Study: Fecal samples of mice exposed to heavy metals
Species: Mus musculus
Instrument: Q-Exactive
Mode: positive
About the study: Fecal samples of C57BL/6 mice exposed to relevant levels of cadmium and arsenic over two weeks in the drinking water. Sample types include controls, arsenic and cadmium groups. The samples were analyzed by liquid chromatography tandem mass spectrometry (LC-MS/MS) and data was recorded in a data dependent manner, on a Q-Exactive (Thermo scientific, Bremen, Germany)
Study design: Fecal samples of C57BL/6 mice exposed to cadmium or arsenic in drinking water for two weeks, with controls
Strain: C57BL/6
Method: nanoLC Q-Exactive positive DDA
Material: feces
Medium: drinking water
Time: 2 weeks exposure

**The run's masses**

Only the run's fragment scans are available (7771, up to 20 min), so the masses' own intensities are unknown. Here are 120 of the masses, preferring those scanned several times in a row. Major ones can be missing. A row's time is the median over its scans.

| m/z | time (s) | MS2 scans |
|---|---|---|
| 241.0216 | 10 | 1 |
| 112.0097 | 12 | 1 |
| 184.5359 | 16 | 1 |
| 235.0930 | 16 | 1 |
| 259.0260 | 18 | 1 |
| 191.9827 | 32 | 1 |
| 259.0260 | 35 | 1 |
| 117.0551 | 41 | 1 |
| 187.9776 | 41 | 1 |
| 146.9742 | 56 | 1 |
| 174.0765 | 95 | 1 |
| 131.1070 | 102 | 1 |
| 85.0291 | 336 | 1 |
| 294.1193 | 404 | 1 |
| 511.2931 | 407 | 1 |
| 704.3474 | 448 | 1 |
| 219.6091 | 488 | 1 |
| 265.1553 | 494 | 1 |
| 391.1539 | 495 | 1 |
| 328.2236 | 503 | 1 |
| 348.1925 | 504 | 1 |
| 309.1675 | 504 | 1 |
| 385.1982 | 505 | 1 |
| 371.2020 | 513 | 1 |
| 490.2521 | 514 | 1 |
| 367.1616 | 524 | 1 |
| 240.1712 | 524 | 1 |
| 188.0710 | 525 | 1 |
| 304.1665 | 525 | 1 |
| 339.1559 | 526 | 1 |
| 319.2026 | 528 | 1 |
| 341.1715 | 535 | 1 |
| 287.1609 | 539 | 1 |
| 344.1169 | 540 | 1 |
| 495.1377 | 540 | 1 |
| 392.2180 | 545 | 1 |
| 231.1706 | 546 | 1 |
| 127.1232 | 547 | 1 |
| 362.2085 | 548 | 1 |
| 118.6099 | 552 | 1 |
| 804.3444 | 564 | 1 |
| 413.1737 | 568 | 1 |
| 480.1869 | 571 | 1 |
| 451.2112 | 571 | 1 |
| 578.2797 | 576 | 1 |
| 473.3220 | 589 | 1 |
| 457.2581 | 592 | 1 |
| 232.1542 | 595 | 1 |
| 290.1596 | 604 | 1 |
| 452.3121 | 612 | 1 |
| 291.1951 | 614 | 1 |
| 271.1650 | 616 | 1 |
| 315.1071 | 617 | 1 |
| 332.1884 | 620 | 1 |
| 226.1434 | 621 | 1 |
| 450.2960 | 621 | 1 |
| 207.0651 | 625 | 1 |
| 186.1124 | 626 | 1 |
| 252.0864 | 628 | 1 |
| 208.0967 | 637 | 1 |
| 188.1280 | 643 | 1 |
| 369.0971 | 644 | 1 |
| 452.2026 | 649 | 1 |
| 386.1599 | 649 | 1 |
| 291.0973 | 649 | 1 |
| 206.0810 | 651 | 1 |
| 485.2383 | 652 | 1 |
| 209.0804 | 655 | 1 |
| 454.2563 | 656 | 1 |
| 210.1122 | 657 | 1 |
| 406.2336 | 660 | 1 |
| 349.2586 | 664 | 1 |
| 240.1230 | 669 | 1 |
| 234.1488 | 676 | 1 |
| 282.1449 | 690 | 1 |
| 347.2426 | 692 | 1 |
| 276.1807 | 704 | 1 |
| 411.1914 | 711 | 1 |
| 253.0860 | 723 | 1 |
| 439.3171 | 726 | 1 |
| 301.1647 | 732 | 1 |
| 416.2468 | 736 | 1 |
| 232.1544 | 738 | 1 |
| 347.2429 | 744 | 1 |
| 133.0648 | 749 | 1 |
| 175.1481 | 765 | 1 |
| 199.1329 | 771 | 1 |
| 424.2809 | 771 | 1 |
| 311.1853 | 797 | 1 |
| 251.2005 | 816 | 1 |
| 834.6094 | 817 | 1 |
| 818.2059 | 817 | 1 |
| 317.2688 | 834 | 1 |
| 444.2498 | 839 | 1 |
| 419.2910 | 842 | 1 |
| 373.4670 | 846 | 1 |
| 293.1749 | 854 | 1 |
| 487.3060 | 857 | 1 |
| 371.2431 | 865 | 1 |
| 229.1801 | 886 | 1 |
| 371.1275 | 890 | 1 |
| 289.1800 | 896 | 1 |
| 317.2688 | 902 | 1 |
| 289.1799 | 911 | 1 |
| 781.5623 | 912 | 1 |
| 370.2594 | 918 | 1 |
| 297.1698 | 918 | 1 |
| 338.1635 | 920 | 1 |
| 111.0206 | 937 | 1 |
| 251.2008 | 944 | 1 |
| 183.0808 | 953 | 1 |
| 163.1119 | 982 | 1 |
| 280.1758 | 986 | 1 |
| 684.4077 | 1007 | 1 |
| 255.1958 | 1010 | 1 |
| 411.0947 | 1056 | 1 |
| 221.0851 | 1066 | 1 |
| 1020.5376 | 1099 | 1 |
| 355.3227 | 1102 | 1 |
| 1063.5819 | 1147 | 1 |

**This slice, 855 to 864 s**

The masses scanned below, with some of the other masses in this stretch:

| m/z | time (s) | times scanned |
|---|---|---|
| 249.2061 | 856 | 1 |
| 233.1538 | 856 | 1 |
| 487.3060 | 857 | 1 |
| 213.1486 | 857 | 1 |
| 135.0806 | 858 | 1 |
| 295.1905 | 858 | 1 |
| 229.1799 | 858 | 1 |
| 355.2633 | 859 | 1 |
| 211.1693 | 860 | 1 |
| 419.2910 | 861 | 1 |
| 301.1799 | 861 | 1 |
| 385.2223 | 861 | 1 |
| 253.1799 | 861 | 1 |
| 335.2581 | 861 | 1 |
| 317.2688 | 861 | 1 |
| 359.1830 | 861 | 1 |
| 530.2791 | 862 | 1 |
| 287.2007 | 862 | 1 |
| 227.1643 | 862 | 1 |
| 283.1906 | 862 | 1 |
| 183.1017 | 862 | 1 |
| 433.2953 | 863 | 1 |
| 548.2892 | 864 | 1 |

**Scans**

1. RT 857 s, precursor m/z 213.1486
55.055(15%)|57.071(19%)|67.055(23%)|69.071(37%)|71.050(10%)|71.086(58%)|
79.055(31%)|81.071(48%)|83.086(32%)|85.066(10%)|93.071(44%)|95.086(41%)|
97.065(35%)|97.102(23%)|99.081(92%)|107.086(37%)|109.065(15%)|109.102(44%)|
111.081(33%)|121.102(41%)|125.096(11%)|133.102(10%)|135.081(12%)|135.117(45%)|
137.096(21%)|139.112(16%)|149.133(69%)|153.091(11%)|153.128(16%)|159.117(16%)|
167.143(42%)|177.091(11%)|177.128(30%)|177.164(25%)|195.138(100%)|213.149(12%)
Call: The ion is C12H21O3+. Confidence 1.00.
Peak assignments: 213.149 = C12H21O3+ precursor; 195.138 = C12H19O2+ (H2O lost); 177.128 = C12H17O+ (2 H2O lost); 167.143 = C11H19O+ (CH2O2 lost); 159.117 = C12H15+ (3 H2O lost); 153.128 = C10H17O+ (C2H4O2 lost); 153.091 = C9H13O2+ (C3H8O lost); 149.133 = C11H17+ (CH2O2 + H2O lost); 139.112 = C9H15O+ (C3H6O2 lost); 137.096 = C9H13O+ (C3H8O2 lost); 135.117 = C10H15+ (C2H6O3 lost); 135.081 = C9H11O+; 133.102 = C10H13+; 125.096 = C8H13O+ (C4H8O2 lost); 121.102 = C9H13+ (C3H8O3 lost); 111.081 = C7H11O+ (C5H10O2 lost); 109.102 = C8H13+ (C4H8O3 lost); 109.065 = C7H9O+ (C5H12O2 lost); 107.086 = C8H11+ (C4H10O3 lost); 99.081 = C6H11O+ (C6H10O2 lost); 97.102 = C7H13+ (C5H8O3 lost); 97.065 = C6H9O+ (C6H12O2 lost); 95.086 = C7H11+ (C5H10O3 lost); 93.071 = C7H9+ (C5H12O3 lost); 85.066 = C5H9O+ (C7H12O2 lost); 83.086 = C6H11+ (C6H10O3 lost); 81.071 = C6H9+ (C6H12O3 lost); 79.055 = C6H7+ (C6H14O3 lost); 71.086 = C5H11+ (C7H10O3 lost); 71.050 = C4H7O+ (C8H14O2 lost); 69.071 = C5H9+ (C7H12O3 lost); 67.055 = C5H7+ (C7H14O3 lost); 57.071 = C4H9+ (C8H12O3 lost); 55.055 = C4H7+ (C8H14O3 lost)

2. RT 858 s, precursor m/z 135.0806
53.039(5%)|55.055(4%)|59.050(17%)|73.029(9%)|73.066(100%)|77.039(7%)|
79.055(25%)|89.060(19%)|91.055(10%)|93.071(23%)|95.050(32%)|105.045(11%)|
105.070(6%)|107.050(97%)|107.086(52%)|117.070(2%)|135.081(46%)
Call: The ion is C9H11O+. Confidence 1.00.
Peak assignments: 135.081 = C9H11O+ precursor; 107.086 = C8H11+ (CO lost); 107.050 = C7H7O+ (C2H4 lost); 105.070 = C8H9+ (CH2O lost); 95.050 = C6H7O+ (C3H4 lost); 93.071 = C7H9+ (C2H2O lost); 91.055 = C7H7+ (C2H4O lost); 79.055 = C6H7+ (C3H4O lost); 77.039 = C6H5+ (C3H6O lost); 59.050 = C3H7O+ (C6H4 lost); 55.055 = C4H7+ (C5H4O lost); 53.039 = C4H5+ (C5H6O lost)

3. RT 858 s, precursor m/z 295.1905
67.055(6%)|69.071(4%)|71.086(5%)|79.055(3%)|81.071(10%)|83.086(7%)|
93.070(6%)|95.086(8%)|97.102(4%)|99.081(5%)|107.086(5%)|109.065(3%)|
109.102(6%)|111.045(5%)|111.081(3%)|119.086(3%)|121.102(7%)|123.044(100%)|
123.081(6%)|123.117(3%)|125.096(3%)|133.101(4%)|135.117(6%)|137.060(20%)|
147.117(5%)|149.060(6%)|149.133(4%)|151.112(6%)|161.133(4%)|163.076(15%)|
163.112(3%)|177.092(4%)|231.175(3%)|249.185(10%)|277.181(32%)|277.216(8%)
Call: Likely formula C17H26O4 ([M+H]+, ion C17H27O4+). Confidence 0.89.
Peak assignments: 277.181 = C17H25O3+ (H2O lost); 249.185 = C16H25O2+ (CH2O2 lost); 177.092 = C11H13O2+ (C6H14O2 lost); 163.076 = C10H11O2+ (C7H16O2 lost); 151.112 = C10H15O+ (C7H12O3 lost); 149.060 = C9H9O2+ (C8H18O2 lost); 147.117 = C11H15+ (C6H12O4 lost); 137.060 = C8H9O2+ (C9H18O2 lost); 135.117 = C10H15+ (C7H12O4 lost); 123.081 = C8H11O+ (C9H16O3 lost); 123.044 = C7H7O2+ (C10H20O2 lost); 121.102 = C9H13+ (C8H14O4 lost); 111.045 = C6H7O2+ (C11H20O2 lost); 109.102 = C8H13+ (C9H14O4 lost); 107.086 = C8H11+ (C9H16O4 lost); 99.081 = C6H11O+ (C11H16O3 lost); 95.086 = C7H11+; 93.070 = C7H9+; 83.086 = C6H11+; 81.071 = C6H9+; 71.086 = C5H11+; 69.071 = C5H9+; 67.055 = C5H7+
Ranked candidates for C17H26O4 [M+H]+: O=C(O)CCCCCCCCCCc1cc(O)cc(O)c1 (in silico): 0.17; 11-(3,4-dihydroxyphenyl)undecanoic acid, O=C(O)CCCCCCCCCCc1ccc(O)c(O)c1: 0.08; other: 0.75

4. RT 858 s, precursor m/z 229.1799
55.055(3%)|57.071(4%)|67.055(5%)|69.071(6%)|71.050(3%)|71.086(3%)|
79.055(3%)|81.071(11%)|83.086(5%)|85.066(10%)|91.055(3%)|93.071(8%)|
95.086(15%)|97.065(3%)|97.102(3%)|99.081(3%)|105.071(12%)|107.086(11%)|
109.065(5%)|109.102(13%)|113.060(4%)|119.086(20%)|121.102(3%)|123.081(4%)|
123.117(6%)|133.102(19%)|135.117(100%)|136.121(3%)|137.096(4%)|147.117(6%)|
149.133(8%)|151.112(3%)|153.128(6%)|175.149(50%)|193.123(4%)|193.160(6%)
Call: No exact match. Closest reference: 12-Hydroxy lauric acid, O=C(O)CCCCCCCCCCCO ([M+H]+ 217.1798), shifted by +12.0000 (+C). Formula C13H24O3, [M+H]+. The formula is firmer than the structure.
Peak assignments: 193.160 = C13H21O+ (2 H2O lost); 175.149 = C13H19+ (3 H2O lost); 151.112 = C10H15O+; 147.117 = C11H15+; 135.117 = C10H15+; 133.102 = C10H13+; 123.117 = C9H15+ (C4H10O3 lost); 123.081 = C8H11O+; 121.102 = C9H13+; 119.086 = C9H11+; 113.060 = C6H9O2+ (C7H16O lost); 109.102 = C8H13+ (C5H12O3 lost); 109.065 = C7H9O+; 107.086 = C8H11+; 105.071 = C8H9+; 99.081 = C6H11O+ (C7H14O2 lost); 97.102 = C7H13+ (C6H12O3 lost); 97.065 = C6H9O+ (C7H16O2 lost); 95.086 = C7H11+ (C6H14O3 lost); 93.071 = C7H9+; 91.055 = C7H7+; 85.066 = C5H9O+ (C8H16O2 lost); 83.086 = C6H11+ (C7H14O3 lost); 81.071 = C6H9+ (C7H16O3 lost); 79.055 = C6H7+; 71.086 = C5H11+ (C8H14O3 lost); 71.050 = C4H7O+ (C9H18O2 lost); 69.071 = C5H9+ (C8H16O3 lost); 67.055 = C5H7+ (C8H18O3 lost); 57.071 = C4H9+ (C9H16O3 lost); 55.055 = C4H7+ (C9H18O3 lost)

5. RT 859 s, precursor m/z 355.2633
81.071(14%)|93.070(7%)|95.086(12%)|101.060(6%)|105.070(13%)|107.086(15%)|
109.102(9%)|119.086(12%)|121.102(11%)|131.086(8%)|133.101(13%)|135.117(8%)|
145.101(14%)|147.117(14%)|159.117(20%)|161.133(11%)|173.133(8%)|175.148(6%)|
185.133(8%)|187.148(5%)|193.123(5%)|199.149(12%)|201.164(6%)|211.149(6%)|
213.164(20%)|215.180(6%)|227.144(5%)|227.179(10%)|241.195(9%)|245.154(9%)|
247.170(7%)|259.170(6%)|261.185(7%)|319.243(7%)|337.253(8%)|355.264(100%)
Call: The ion is C24H35O2+. Confidence 1.00. Class: Steroids and steroid derivatives. May be an in-source fragment.
Peak assignments: 355.264 = C24H35O2+ precursor; 337.253 = C24H33O+ (H2O lost); 319.243 = C24H31+ (2 H2O lost); 261.185 = C17H25O2+ (C7H10 lost); 259.170 = C17H23O2+ (C7H12 lost); 247.170 = C16H23O2+ (C8H12 lost); 245.154 = C16H21O2+ (C8H14 lost); 241.195 = C18H25+ (C6H10O2 lost); 227.179 = C17H23+ (C7H12O2 lost); 227.144 = C16H19O+ (C8H16O lost); 215.180 = C16H23+ (C8H12O2 lost); 213.164 = C16H21+ (C8H14O2 lost); 211.149 = C16H19+ (C8H16O2 lost); 201.164 = C15H21+ (C9H14O2 lost); 199.149 = C15H19+ (C9H16O2 lost); 193.123 = C12H17O2+ (C12H18 lost); 187.148 = C14H19+ (C10H16O2 lost); 185.133 = C14H17+ (C10H18O2 lost); 175.148 = C13H19+ (C11H16O2 lost); 173.133 = C13H17+ (C11H18O2 lost); 161.133 = C12H17+ (C12H18O2 lost); 159.117 = C12H15+ (C12H20O2 lost); 147.117 = C11H15+; 145.101 = C11H13+; 135.117 = C10H15+; 133.101 = C10H13+; 131.086 = C10H11+; 121.102 = C9H13+; 119.086 = C9H11+; 109.102 = C8H13+; 107.086 = C8H11+; 105.070 = C8H9+; 101.060 = C5H9O2+; 95.086 = C7H11+; 93.070 = C7H9+; 81.071 = C6H9+

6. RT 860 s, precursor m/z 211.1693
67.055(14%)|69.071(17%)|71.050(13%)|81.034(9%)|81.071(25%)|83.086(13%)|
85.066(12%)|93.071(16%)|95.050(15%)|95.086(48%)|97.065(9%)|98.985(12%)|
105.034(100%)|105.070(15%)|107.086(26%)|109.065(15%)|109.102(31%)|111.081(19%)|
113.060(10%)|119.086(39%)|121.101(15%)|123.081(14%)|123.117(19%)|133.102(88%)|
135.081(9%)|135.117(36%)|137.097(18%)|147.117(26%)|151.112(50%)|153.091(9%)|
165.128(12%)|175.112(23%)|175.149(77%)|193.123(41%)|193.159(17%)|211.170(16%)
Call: Likely formula C13H22O2 ([M+H]+, ion C13H23O2+). Confidence 0.92.
Peak assignments: 211.170 = C13H23O2+ precursor; 193.159 = C13H21O+ (H2O lost); 175.149 = C13H19+ (2 H2O lost); 165.128 = C11H17O+ (C2H6O lost); 153.091 = C9H13O2+ (C4H10 lost); 151.112 = C10H15O+ (C3H8O lost); 147.117 = C11H15+; 137.097 = C9H13O+ (C4H10O lost); 135.117 = C10H15+ (C3H8O2 lost); 133.102 = C10H13+; 123.117 = C9H15+ (C4H8O2 lost); 123.081 = C8H11O+ (C5H12O lost); 121.101 = C9H13+ (C4H10O2 lost); 113.060 = C6H9O2+ (C7H14 lost); 111.081 = C7H11O+ (C6H12O lost); 109.102 = C8H13+ (C5H10O2 lost); 109.065 = C7H9O+ (C6H14O lost); 107.086 = C8H11+ (C5H12O2 lost); 105.070 = C8H9+; 97.065 = C6H9O+ (C7H14O lost); 95.086 = C7H11+ (C6H12O2 lost); 95.050 = C6H7O+ (C7H16O lost); 93.071 = C7H9+ (C6H14O2 lost); 85.066 = C5H9O+ (C8H14O lost); 83.086 = C6H11+ (C7H12O2 lost); 81.071 = C6H9+ (C7H14O2 lost); 81.034 = C5H5O+ (C8H18O lost); 71.050 = C4H7O+ (C9H16O lost); 69.071 = C5H9+ (C8H14O2 lost); 67.055 = C5H7+ (C8H16O2 lost)

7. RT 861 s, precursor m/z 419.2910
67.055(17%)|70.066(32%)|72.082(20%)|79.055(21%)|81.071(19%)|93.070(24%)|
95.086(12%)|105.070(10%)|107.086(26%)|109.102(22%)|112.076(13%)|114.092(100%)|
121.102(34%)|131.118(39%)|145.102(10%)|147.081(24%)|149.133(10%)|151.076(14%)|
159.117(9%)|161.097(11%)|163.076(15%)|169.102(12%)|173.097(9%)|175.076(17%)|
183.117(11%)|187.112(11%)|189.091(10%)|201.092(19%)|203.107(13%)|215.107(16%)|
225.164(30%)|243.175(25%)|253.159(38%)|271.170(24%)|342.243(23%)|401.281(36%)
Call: The ion is C24H39N2O4+. Confidence 0.93.
Peak assignments: 401.281 = C24H37N2O3+ (H2O lost); 342.243 = C22H32NO2+ (C2H7NO2 lost); 271.170 = C18H23O2+ (C6H16N2O2 lost); 243.175 = C17H23O+ (C7H16N2O3 lost); 225.164 = C17H21+ (C7H18N2O4 lost); 215.107 = C14H15O2+; 203.107 = C13H15O2+; 201.092 = C13H13O2+; 189.091 = C12H13O2+; 187.112 = C13H15O+; 183.117 = C14H15+; 175.076 = C11H11O2+; 173.097 = C12H13O+; 169.102 = C13H13+; 163.076 = C10H11O2+; 161.097 = C11H13O+; 159.117 = C12H15+; 151.076 = C9H11O2+; 149.133 = C11H17+; 147.081 = C10H11O+; 145.102 = C11H13+; 131.118 = C6H15N2O+; 121.102 = C9H13+; 114.092 = C6H12NO+; 112.076 = C6H10NO+; 109.102 = C8H13+; 107.086 = C8H11+; 105.070 = C8H9+; 95.086 = C7H11+; 93.070 = C7H9+; 81.071 = C6H9+; 79.055 = C6H7+; 72.082 = C4H10N+; 70.066 = C4H8N+; 67.055 = C5H7+

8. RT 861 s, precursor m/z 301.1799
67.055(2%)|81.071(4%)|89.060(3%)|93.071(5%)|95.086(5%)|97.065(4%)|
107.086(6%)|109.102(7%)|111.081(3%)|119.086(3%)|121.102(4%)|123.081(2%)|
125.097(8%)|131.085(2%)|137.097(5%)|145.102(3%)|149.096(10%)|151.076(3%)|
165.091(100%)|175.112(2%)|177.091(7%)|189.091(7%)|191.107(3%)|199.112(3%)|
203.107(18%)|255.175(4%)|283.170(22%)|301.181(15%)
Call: The ion is C19H25O3+. Confidence 0.96.
Peak assignments: 301.181 = C19H25O3+ precursor; 283.170 = C19H23O2+ (H2O lost); 203.107 = C13H15O2+ (C6H10O lost); 189.091 = C12H13O2+ (C7H12O lost); 177.091 = C11H13O2+ (C8H12O lost); 165.091 = C10H13O2+ (C9H12O lost); 149.096 = C10H13O+ (C9H12O2 lost); 137.097 = C9H13O+ (C10H12O2 lost); 125.097 = C8H13O+ (C11H12O2 lost); 109.102 = C8H13+ (C11H12O3 lost); 107.086 = C8H11+ (C11H14O3 lost); 97.065 = C6H9O+; 95.086 = C7H11+; 93.071 = C7H9+; 81.071 = C6H9+

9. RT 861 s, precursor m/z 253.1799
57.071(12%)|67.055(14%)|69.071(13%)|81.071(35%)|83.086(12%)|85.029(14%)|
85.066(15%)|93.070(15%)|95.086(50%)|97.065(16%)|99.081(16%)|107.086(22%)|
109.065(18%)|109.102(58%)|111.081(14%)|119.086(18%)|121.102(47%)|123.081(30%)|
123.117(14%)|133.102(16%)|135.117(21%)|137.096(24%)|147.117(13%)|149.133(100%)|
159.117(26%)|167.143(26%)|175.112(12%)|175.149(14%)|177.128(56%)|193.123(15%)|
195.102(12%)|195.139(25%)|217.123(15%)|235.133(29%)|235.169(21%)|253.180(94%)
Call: Level 3: related to the [M+H-2H2O]+ ion of Dihydroartemisinin, CC1CCC2C(C)C(O)OC3OC4(C)CCC1C32OO4, with +H4 (+4.0313 Da). Ion formula C15H25O3+. Treat the relationship as a lead only.
Peak assignments: 253.180 = C15H25O3+ precursor; 235.169 = C15H23O2+ (H2O lost); 195.139 = C12H19O2+ (C3H6O lost); 177.128 = C12H17O+ (C3H8O2 lost); 175.149 = C13H19+ (C2H6O3 lost); 175.112 = C12H15O+; 167.143 = C11H19O+ (C4H6O2 lost); 149.133 = C11H17+ (C4H8O3 lost); 147.117 = C11H15+ (C4H10O3 lost); 137.096 = C9H13O+ (C6H12O2 lost); 135.117 = C10H15+ (C5H10O3 lost); 133.102 = C10H13+ (C5H12O3 lost); 123.117 = C9H15+ (C6H10O3 lost); 123.081 = C8H11O+ (C7H14O2 lost); 121.102 = C9H13+ (C6H12O3 lost); 119.086 = C9H11+ (C6H14O3 lost); 109.102 = C8H13+ (C7H12O3 lost); 109.065 = C7H9O+ (C8H16O2 lost); 107.086 = C8H11+ (C7H14O3 lost); 99.081 = C6H11O+ (C9H14O2 lost); 97.065 = C6H9O+ (C9H16O2 lost); 95.086 = C7H11+ (C8H14O3 lost); 93.070 = C7H9+ (C8H16O3 lost); 83.086 = C6H11+ (C9H14O3 lost); 81.071 = C6H9+ (C9H16O3 lost); 67.055 = C5H7+ (C10H18O3 lost)

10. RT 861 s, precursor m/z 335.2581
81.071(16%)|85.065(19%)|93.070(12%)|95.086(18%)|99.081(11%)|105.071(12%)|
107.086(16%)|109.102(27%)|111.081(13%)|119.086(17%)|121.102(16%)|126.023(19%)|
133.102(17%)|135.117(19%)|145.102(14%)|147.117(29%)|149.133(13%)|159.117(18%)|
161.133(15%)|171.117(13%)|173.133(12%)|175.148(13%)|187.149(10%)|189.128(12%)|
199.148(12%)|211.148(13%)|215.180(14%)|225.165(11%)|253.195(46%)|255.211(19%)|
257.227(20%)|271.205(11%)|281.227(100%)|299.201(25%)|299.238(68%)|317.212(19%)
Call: Likely formula C21H34O3 ([M+H]+, ion C21H35O3+). Confidence 0.85.
Peak assignments: 299.238 = C21H31O+ (2 H2O lost); 281.227 = C21H29+ (3 H2O lost); 271.205 = C19H27O+; 257.227 = C19H29+ (C2H6O3 lost); 255.211 = C19H27+; 253.195 = C19H25+; 215.180 = C16H23+ (C5H12O3 lost); 189.128 = C13H17O+ (C8H18O2 lost); 187.149 = C14H19+ (C7H16O3 lost); 175.148 = C13H19+ (C8H16O3 lost); 173.133 = C13H17+ (C8H18O3 lost); 171.117 = C13H15+; 161.133 = C12H17+ (C9H18O3 lost); 159.117 = C12H15+ (C9H20O3 lost); 149.133 = C11H17+ (C10H18O3 lost); 147.117 = C11H15+ (C10H20O3 lost); 145.102 = C11H13+ (C10H22O3 lost); 135.117 = C10H15+; 133.102 = C10H13+; 121.102 = C9H13+; 119.086 = C9H11+; 111.081 = C7H11O+; 109.102 = C8H13+; 107.086 = C8H11+; 105.071 = C8H9+; 99.081 = C6H11O+; 95.086 = C7H11+; 93.070 = C7H9+; 85.065 = C5H9O+; 81.071 = C6H9+
Ranked candidates for C21H34O3 [M+H]+: CC(=O)C1CCC2C3CC(O)C4CC(O)CCC4(C)C3CCC12C: 0.17; 5alpha-pregnan-3alpha,11beta-diol-20-one, CC(=O)C1CCC2C3CCC4CC(O)CCC4(C)C3C(O)CC12C: 0.15; CC(=O)C1(O)CCC2C3CCC4CC(O)CCC4(C)C3CCC21C: 0.12; 3alpha,12alpha-Dihydroxy-5beta-pregnan-20-one, CC(=O)C1CCC2C3CCC4CC(O)CCC4(C)C3CC(O)C12C: 0.09; CC(=O)C1CC(O)C2C3CCC4CCCCC4(C)C3CC(O)C12C: 0.04; other: 0.43

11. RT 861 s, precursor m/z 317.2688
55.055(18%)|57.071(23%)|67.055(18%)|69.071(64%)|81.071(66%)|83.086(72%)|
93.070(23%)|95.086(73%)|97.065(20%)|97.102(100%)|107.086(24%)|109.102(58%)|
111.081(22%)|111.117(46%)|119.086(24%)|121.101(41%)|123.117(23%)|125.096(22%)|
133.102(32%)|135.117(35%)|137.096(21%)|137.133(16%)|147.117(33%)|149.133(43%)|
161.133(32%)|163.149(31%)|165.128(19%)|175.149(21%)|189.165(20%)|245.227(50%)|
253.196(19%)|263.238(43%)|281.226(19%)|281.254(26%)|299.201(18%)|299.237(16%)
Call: Likely formula C18H36O4 ([M+H]+, ion C18H37O4+). Confidence 0.96. Class: Fatty Acyls.
Peak assignments: 263.238 = C18H31O+ (3 H2O lost); 245.227 = C18H29+; 165.128 = C11H17O+; 163.149 = C12H19+; 161.133 = C12H17+; 149.133 = C11H17+; 147.117 = C11H15+; 137.133 = C10H17+; 137.096 = C9H13O+; 135.117 = C10H15+; 133.102 = C10H13+; 125.096 = C8H13O+; 123.117 = C9H15+; 121.101 = C9H13+; 119.086 = C9H11+; 111.117 = C8H15+; 111.081 = C7H11O+; 109.102 = C8H13+; 107.086 = C8H11+; 97.102 = C7H13+; 97.065 = C6H9O+; 95.086 = C7H11+; 93.070 = C7H9+; 83.086 = C6H11+; 81.071 = C6H9+; 69.071 = C5H9+; 67.055 = C5H7+; 57.071 = C4H9+; 55.055 = C4H7+

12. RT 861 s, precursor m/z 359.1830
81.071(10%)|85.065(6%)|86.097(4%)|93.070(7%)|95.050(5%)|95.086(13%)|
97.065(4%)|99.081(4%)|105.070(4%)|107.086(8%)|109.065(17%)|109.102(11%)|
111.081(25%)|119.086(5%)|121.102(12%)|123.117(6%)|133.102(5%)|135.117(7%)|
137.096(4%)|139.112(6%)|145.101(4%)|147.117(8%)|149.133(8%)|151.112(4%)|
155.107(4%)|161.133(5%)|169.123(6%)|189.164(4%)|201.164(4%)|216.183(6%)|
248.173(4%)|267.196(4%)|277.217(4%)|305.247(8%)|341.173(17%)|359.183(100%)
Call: Losses from the precursor: H2O to 341.173. Low-mass fragments fit 161.133 C12H17+, 149.133 C11H17+, 147.117 C11H15+, 145.101 C11H13+, 135.117 C10H15+, 133.102 C10H13+, 123.117 C9H15+, 121.102 C9H13+, 119.086 C9H11+, 109.102 C8H13+, 109.065 C7H9O+, 107.086 C8H11+, 105.070 C8H9+, 97.065 C6H9O+, 95.086 C7H11+, 93.070 C7H9+, 86.097 C5H12N+, 85.065 C5H9O+, 81.071 C6H9+. Ranked ion formulas (unconfirmed): C16H27N2O7+, score 0.22. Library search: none.

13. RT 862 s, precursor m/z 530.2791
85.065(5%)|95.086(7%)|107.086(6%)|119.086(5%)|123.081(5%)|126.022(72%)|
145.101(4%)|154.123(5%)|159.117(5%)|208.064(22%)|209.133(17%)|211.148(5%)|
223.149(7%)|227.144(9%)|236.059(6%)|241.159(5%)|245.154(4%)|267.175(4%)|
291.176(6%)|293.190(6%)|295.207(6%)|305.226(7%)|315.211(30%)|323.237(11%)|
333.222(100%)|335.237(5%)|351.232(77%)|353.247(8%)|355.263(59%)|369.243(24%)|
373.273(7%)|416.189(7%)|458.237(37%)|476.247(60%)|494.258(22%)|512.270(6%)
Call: Likely formula C26H43NO8S ([M+H]+, ion C26H44NO8S+). Confidence 0.94.
Peak assignments: 512.270 = C26H42NO7S+ (H2O lost); 494.258 = C26H40NO6S+ (2 H2O lost); 476.247 = C26H38NO5S+ (3 H2O lost); 458.237 = C26H36NO4S+; 416.189 = C23H30NO4S+; 373.273 = C24H37O3+ (C2H7NO5S lost); 369.243 = C24H33O3+; 355.263 = C24H35O2+; 353.247 = C24H33O2+; 351.232 = C24H31O2+; 335.237 = C24H31O+; 333.222 = C24H29O+; 323.237 = C23H31O+; 315.211 = C24H27+; 305.226 = C23H29+; 291.176 = C21H23O+; 267.175 = C19H23O+; 245.154 = C16H21O2+; 241.159 = C17H21O+; 236.059 = C8H14NO5S+; 227.144 = C16H19O+; 223.149 = C17H19+; 211.148 = C16H19+; 209.133 = C16H17+; 208.064 = C7H14NO4S+; 159.117 = C12H15+; 154.123 = C9H16NO+; 145.101 = C11H13+; 126.022 = C2H8NO3S+; 123.081 = C8H11O+; 119.086 = C9H11+; 107.086 = C8H11+; 95.086 = C7H11+; 85.065 = C5H9O+
Ranked candidates for C26H43NO8S [M+H]+: CC(C=CC(=O)NCCS(=O)(=O)O)C1CCC2C3C(O)C(O)C4CC(O)CCC4(C)C3CC(O)C12C: 0.27; CC(C=CC(=O)NCCS(=O)(=O)O)C1CCC2C3C(O)C(O)C4CC(O)C(O)CC4(C)C3CCC12C (in silico): 0.03; other: 0.70

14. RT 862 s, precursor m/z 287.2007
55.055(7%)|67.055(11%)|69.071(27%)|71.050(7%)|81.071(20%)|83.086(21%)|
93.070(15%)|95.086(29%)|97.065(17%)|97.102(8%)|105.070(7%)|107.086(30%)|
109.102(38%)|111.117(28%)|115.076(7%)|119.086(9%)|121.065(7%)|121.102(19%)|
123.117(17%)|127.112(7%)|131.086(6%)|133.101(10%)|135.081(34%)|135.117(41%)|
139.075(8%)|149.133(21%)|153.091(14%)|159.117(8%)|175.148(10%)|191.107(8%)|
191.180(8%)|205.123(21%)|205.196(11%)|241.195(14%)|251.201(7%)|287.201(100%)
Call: The ion is C19H27O2+. Confidence 0.99.
Peak assignments: 287.201 = C19H27O2+ precursor; 241.195 = C18H25+ (CH2O2 lost); 205.196 = C15H25+ (C4H2O2 lost); 205.123 = C13H17O2+ (C6H10 lost); 191.180 = C14H23+ (C5H4O2 lost); 191.107 = C12H15O2+ (C7H12 lost); 175.148 = C13H19+ (C6H8O2 lost); 159.117 = C12H15+ (C7H12O2 lost); 153.091 = C9H13O2+ (C10H14 lost); 149.133 = C11H17+ (C8H10O2 lost); 139.075 = C8H11O2+ (C11H16 lost); 135.117 = C10H15+ (C9H12O2 lost); 135.081 = C9H11O+ (C10H16O lost); 133.101 = C10H13+ (C9H14O2 lost); 131.086 = C10H11+ (C9H16O2 lost); 127.112 = C8H15O+ (C11H12O lost); 123.117 = C9H15+ (C10H12O2 lost); 121.102 = C9H13+ (C10H14O2 lost); 121.065 = C8H9O+ (C11H18O lost); 119.086 = C9H11+ (C10H16O2 lost); 115.076 = C6H11O2+ (C13H16 lost); 111.117 = C8H15+ (C11H12O2 lost); 109.102 = C8H13+ (C11H14O2 lost); 107.086 = C8H11+ (C11H16O2 lost); 105.070 = C8H9+ (C11H18O2 lost); 97.102 = C7H13+ (C12H14O2 lost); 97.065 = C6H9O+ (C13H18O lost); 95.086 = C7H11+ (C12H16O2 lost); 93.070 = C7H9+ (C12H18O2 lost); 83.086 = C6H11+; 81.071 = C6H9+; 71.050 = C4H7O+; 69.071 = C5H9+; 67.055 = C5H7+; 55.055 = C4H7+

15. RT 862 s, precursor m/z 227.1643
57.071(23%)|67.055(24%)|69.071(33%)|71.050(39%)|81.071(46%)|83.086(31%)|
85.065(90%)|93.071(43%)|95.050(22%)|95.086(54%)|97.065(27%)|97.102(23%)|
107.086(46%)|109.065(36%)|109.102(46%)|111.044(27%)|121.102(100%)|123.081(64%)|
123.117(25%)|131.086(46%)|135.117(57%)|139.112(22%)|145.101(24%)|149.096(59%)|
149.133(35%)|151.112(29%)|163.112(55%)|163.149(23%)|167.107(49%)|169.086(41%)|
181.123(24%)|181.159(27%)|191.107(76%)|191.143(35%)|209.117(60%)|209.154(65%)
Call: Likely formula C13H22O3 ([M+H]+, ion C13H23O3+). Confidence 0.92.
Peak assignments: 209.154 = C13H21O2+ (H2O lost); 191.143 = C13H19O+ (2 H2O lost); 181.159 = C12H21O+ (CH2O2 lost); 181.123 = C11H17O2+ (C2H6O lost); 169.086 = C9H13O3+ (C4H10 lost); 167.107 = C10H15O2+ (C3H8O lost); 163.149 = C12H19+ (CH2O2 + H2O lost); 163.112 = C11H15O+; 151.112 = C10H15O+ (C3H8O2 lost); 149.133 = C11H17+ (C2H6O3 lost); 149.096 = C10H13O+; 145.101 = C11H13+; 139.112 = C9H15O+ (C4H8O2 lost); 135.117 = C10H15+ (C3H8O3 lost); 131.086 = C10H11+; 123.117 = C9H15+ (C4H8O3 lost); 123.081 = C8H11O+ (C5H12O2 lost); 121.102 = C9H13+ (C4H10O3 lost); 111.044 = C6H7O2+ (C7H16O lost); 109.102 = C8H13+ (C5H10O3 lost); 109.065 = C7H9O+ (C6H14O2 lost); 107.086 = C8H11+ (C5H12O3 lost); 97.102 = C7H13+ (C6H10O3 lost); 97.065 = C6H9O+ (C7H14O2 lost); 95.086 = C7H11+ (C6H12O3 lost); 95.050 = C6H7O+ (C7H16O2 lost); 93.071 = C7H9+ (C6H14O3 lost); 85.065 = C5H9O+ (C8H14O2 lost); 83.086 = C6H11+ (C7H12O3 lost); 81.071 = C6H9+ (C7H14O3 lost); 71.050 = C4H7O+ (C9H16O2 lost); 69.071 = C5H9+ (C8H14O3 lost); 67.055 = C5H7+ (C8H16O3 lost); 57.071 = C4H9+ (C9H14O3 lost)

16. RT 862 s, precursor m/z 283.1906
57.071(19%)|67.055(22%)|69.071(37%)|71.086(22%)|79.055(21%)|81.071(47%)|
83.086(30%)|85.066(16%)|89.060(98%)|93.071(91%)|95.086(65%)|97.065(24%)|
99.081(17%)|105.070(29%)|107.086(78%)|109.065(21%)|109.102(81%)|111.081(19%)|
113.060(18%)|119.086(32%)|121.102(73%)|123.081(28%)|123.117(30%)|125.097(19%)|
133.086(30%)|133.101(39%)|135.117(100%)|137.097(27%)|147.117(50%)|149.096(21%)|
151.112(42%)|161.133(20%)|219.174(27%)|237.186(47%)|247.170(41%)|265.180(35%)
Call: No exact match. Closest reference: 1-methyl-4-(6-methylhept-5-en-2-yl)-2,3-dioxabicyclo[2.2.2]oct-5-ene, CC(C)=CCCC(C)C12C=CC(C)(CC1)OO2 ([M+H]+ 237.1849), shifted by +46.0055 (+CH2O2). So [M+H]+ of C16H26O4. Treat the relationship as a lead only.
Peak assignments: 265.180 = C16H25O3+ (H2O lost); 247.170 = C16H23O2+ (2 H2O lost); 237.186 = C15H25O2+ (CH2O2 lost); 219.174 = C15H23O+ (CH2O2 + H2O lost); 161.133 = C12H17+ (C4H10O4 lost); 151.112 = C10H15O+ (C6H12O3 lost); 147.117 = C11H15+ (C5H12O4 lost); 135.117 = C10H15+ (C6H12O4 lost); 133.101 = C10H13+ (C6H14O4 lost); 125.097 = C8H13O+ (C8H14O3 lost); 123.117 = C9H15+ (C7H12O4 lost); 123.081 = C8H11O+ (C8H16O3 lost); 121.102 = C9H13+ (C7H14O4 lost); 119.086 = C9H11+ (C7H16O4 lost); 113.060 = C6H9O2+ (C10H18O2 lost); 111.081 = C7H11O+ (C9H16O3 lost); 109.102 = C8H13+ (C8H14O4 lost); 107.086 = C8H11+ (C8H16O4 lost); 105.070 = C8H9+ (C8H18O4 lost); 97.065 = C6H9O+ (C10H18O3 lost); 95.086 = C7H11+ (C9H16O4 lost); 93.071 = C7H9+ (C9H18O4 lost); 85.066 = C5H9O+ (C11H18O3 lost); 83.086 = C6H11+; 81.071 = C6H9+; 79.055 = C6H7+; 69.071 = C5H9+; 67.055 = C5H7+; 57.071 = C4H9+

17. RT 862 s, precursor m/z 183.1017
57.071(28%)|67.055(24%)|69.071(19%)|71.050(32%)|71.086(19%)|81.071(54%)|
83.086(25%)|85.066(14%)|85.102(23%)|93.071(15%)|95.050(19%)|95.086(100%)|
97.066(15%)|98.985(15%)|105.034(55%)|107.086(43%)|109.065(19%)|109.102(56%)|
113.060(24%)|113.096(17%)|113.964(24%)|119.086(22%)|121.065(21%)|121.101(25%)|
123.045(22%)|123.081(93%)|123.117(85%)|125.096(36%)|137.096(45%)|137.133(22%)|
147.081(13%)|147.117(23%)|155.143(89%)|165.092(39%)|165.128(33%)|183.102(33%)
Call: Likely formula C10H14O3 ([M+H]+, ion C10H15O3+). Confidence 0.79.
Peak assignments: 183.102 = C10H15O3+ precursor; 165.092 = C10H13O2+ (H2O lost); 147.081 = C10H11O+ (2 H2O lost); 137.096 = C9H13O+ (CH2O2 lost); 125.096 = C8H13O+ (C2H2O2 lost); 123.081 = C8H11O+ (C2H4O2 lost); 123.045 = C7H7O2+ (C3H8O lost); 121.101 = C9H13+ (CH2O3 lost); 121.065 = C8H9O+ (C2H6O2 lost); 119.086 = C9H11+ (CH2O2 + H2O lost); 113.096 = C7H13O+ (C3H2O2 lost); 113.060 = C6H9O2+ (C4H6O lost); 109.102 = C8H13+ (C2H2O3 lost); 109.065 = C7H9O+ (C3H6O2 lost); 107.086 = C8H11+ (C2H4O3 lost); 105.034 = C7H5O+; 97.066 = C6H9O+ (C4H6O2 lost); 95.086 = C7H11+ (C3H4O3 lost); 95.050 = C6H7O+ (C4H8O2 lost); 93.071 = C7H9+ (C3H6O3 lost); 85.102 = C6H13+ (C4H2O3 lost); 85.066 = C5H9O+ (C5H6O2 lost); 83.086 = C6H11+ (C4H4O3 lost); 81.071 = C6H9+ (C4H6O3 lost); 71.086 = C5H11+ (C5H4O3 lost); 71.050 = C4H7O+ (C6H8O2 lost); 69.071 = C5H9+ (C5H6O3 lost); 67.055 = C5H7+ (C5H8O3 lost); 57.071 = C4H9+ (C6H6O3 lost)

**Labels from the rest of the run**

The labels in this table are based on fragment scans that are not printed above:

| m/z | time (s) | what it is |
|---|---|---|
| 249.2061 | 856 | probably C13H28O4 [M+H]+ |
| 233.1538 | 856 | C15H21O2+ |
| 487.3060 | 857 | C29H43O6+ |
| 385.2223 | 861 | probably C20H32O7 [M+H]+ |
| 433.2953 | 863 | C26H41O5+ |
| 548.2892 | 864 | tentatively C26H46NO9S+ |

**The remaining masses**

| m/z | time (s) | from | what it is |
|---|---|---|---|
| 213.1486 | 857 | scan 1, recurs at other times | C12H21O3+ (perhaps background, or a peak's tail) |
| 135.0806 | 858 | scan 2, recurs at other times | C9H11O+ (perhaps background, or a peak's tail) |
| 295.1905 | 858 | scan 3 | probably C17H26O4 [M+H]+ |
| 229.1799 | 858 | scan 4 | probably C13H24O3 [M+H]+ |
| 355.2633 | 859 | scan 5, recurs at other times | C24H35O2+ (perhaps background, or a peak's tail) |
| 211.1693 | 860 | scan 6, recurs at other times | probably C13H22O2 [M+H]+ (perhaps background, or a peak's tail) |
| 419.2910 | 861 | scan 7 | C24H39N2O4+ |
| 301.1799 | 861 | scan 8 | C19H25O3+ |
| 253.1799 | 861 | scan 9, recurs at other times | C15H25O3+ (perhaps background, or a peak's tail) |
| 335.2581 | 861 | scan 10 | probably C21H34O3 [M+H]+ |
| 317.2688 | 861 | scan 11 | probably C18H36O4 [M+H]+ |
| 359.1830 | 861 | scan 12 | unknown |
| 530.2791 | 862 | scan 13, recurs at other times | probably C26H43NO8S [M+H]+ (perhaps background, or a peak's tail) |
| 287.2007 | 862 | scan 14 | C19H27O2+ |
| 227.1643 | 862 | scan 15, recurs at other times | probably C13H22O3 [M+H]+ (perhaps background, or a peak's tail) |
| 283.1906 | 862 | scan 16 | probably C16H26O4 [M+H]+ |
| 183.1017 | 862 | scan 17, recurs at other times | probably C10H14O3 [M+H]+ (perhaps background, or a peak's tail) |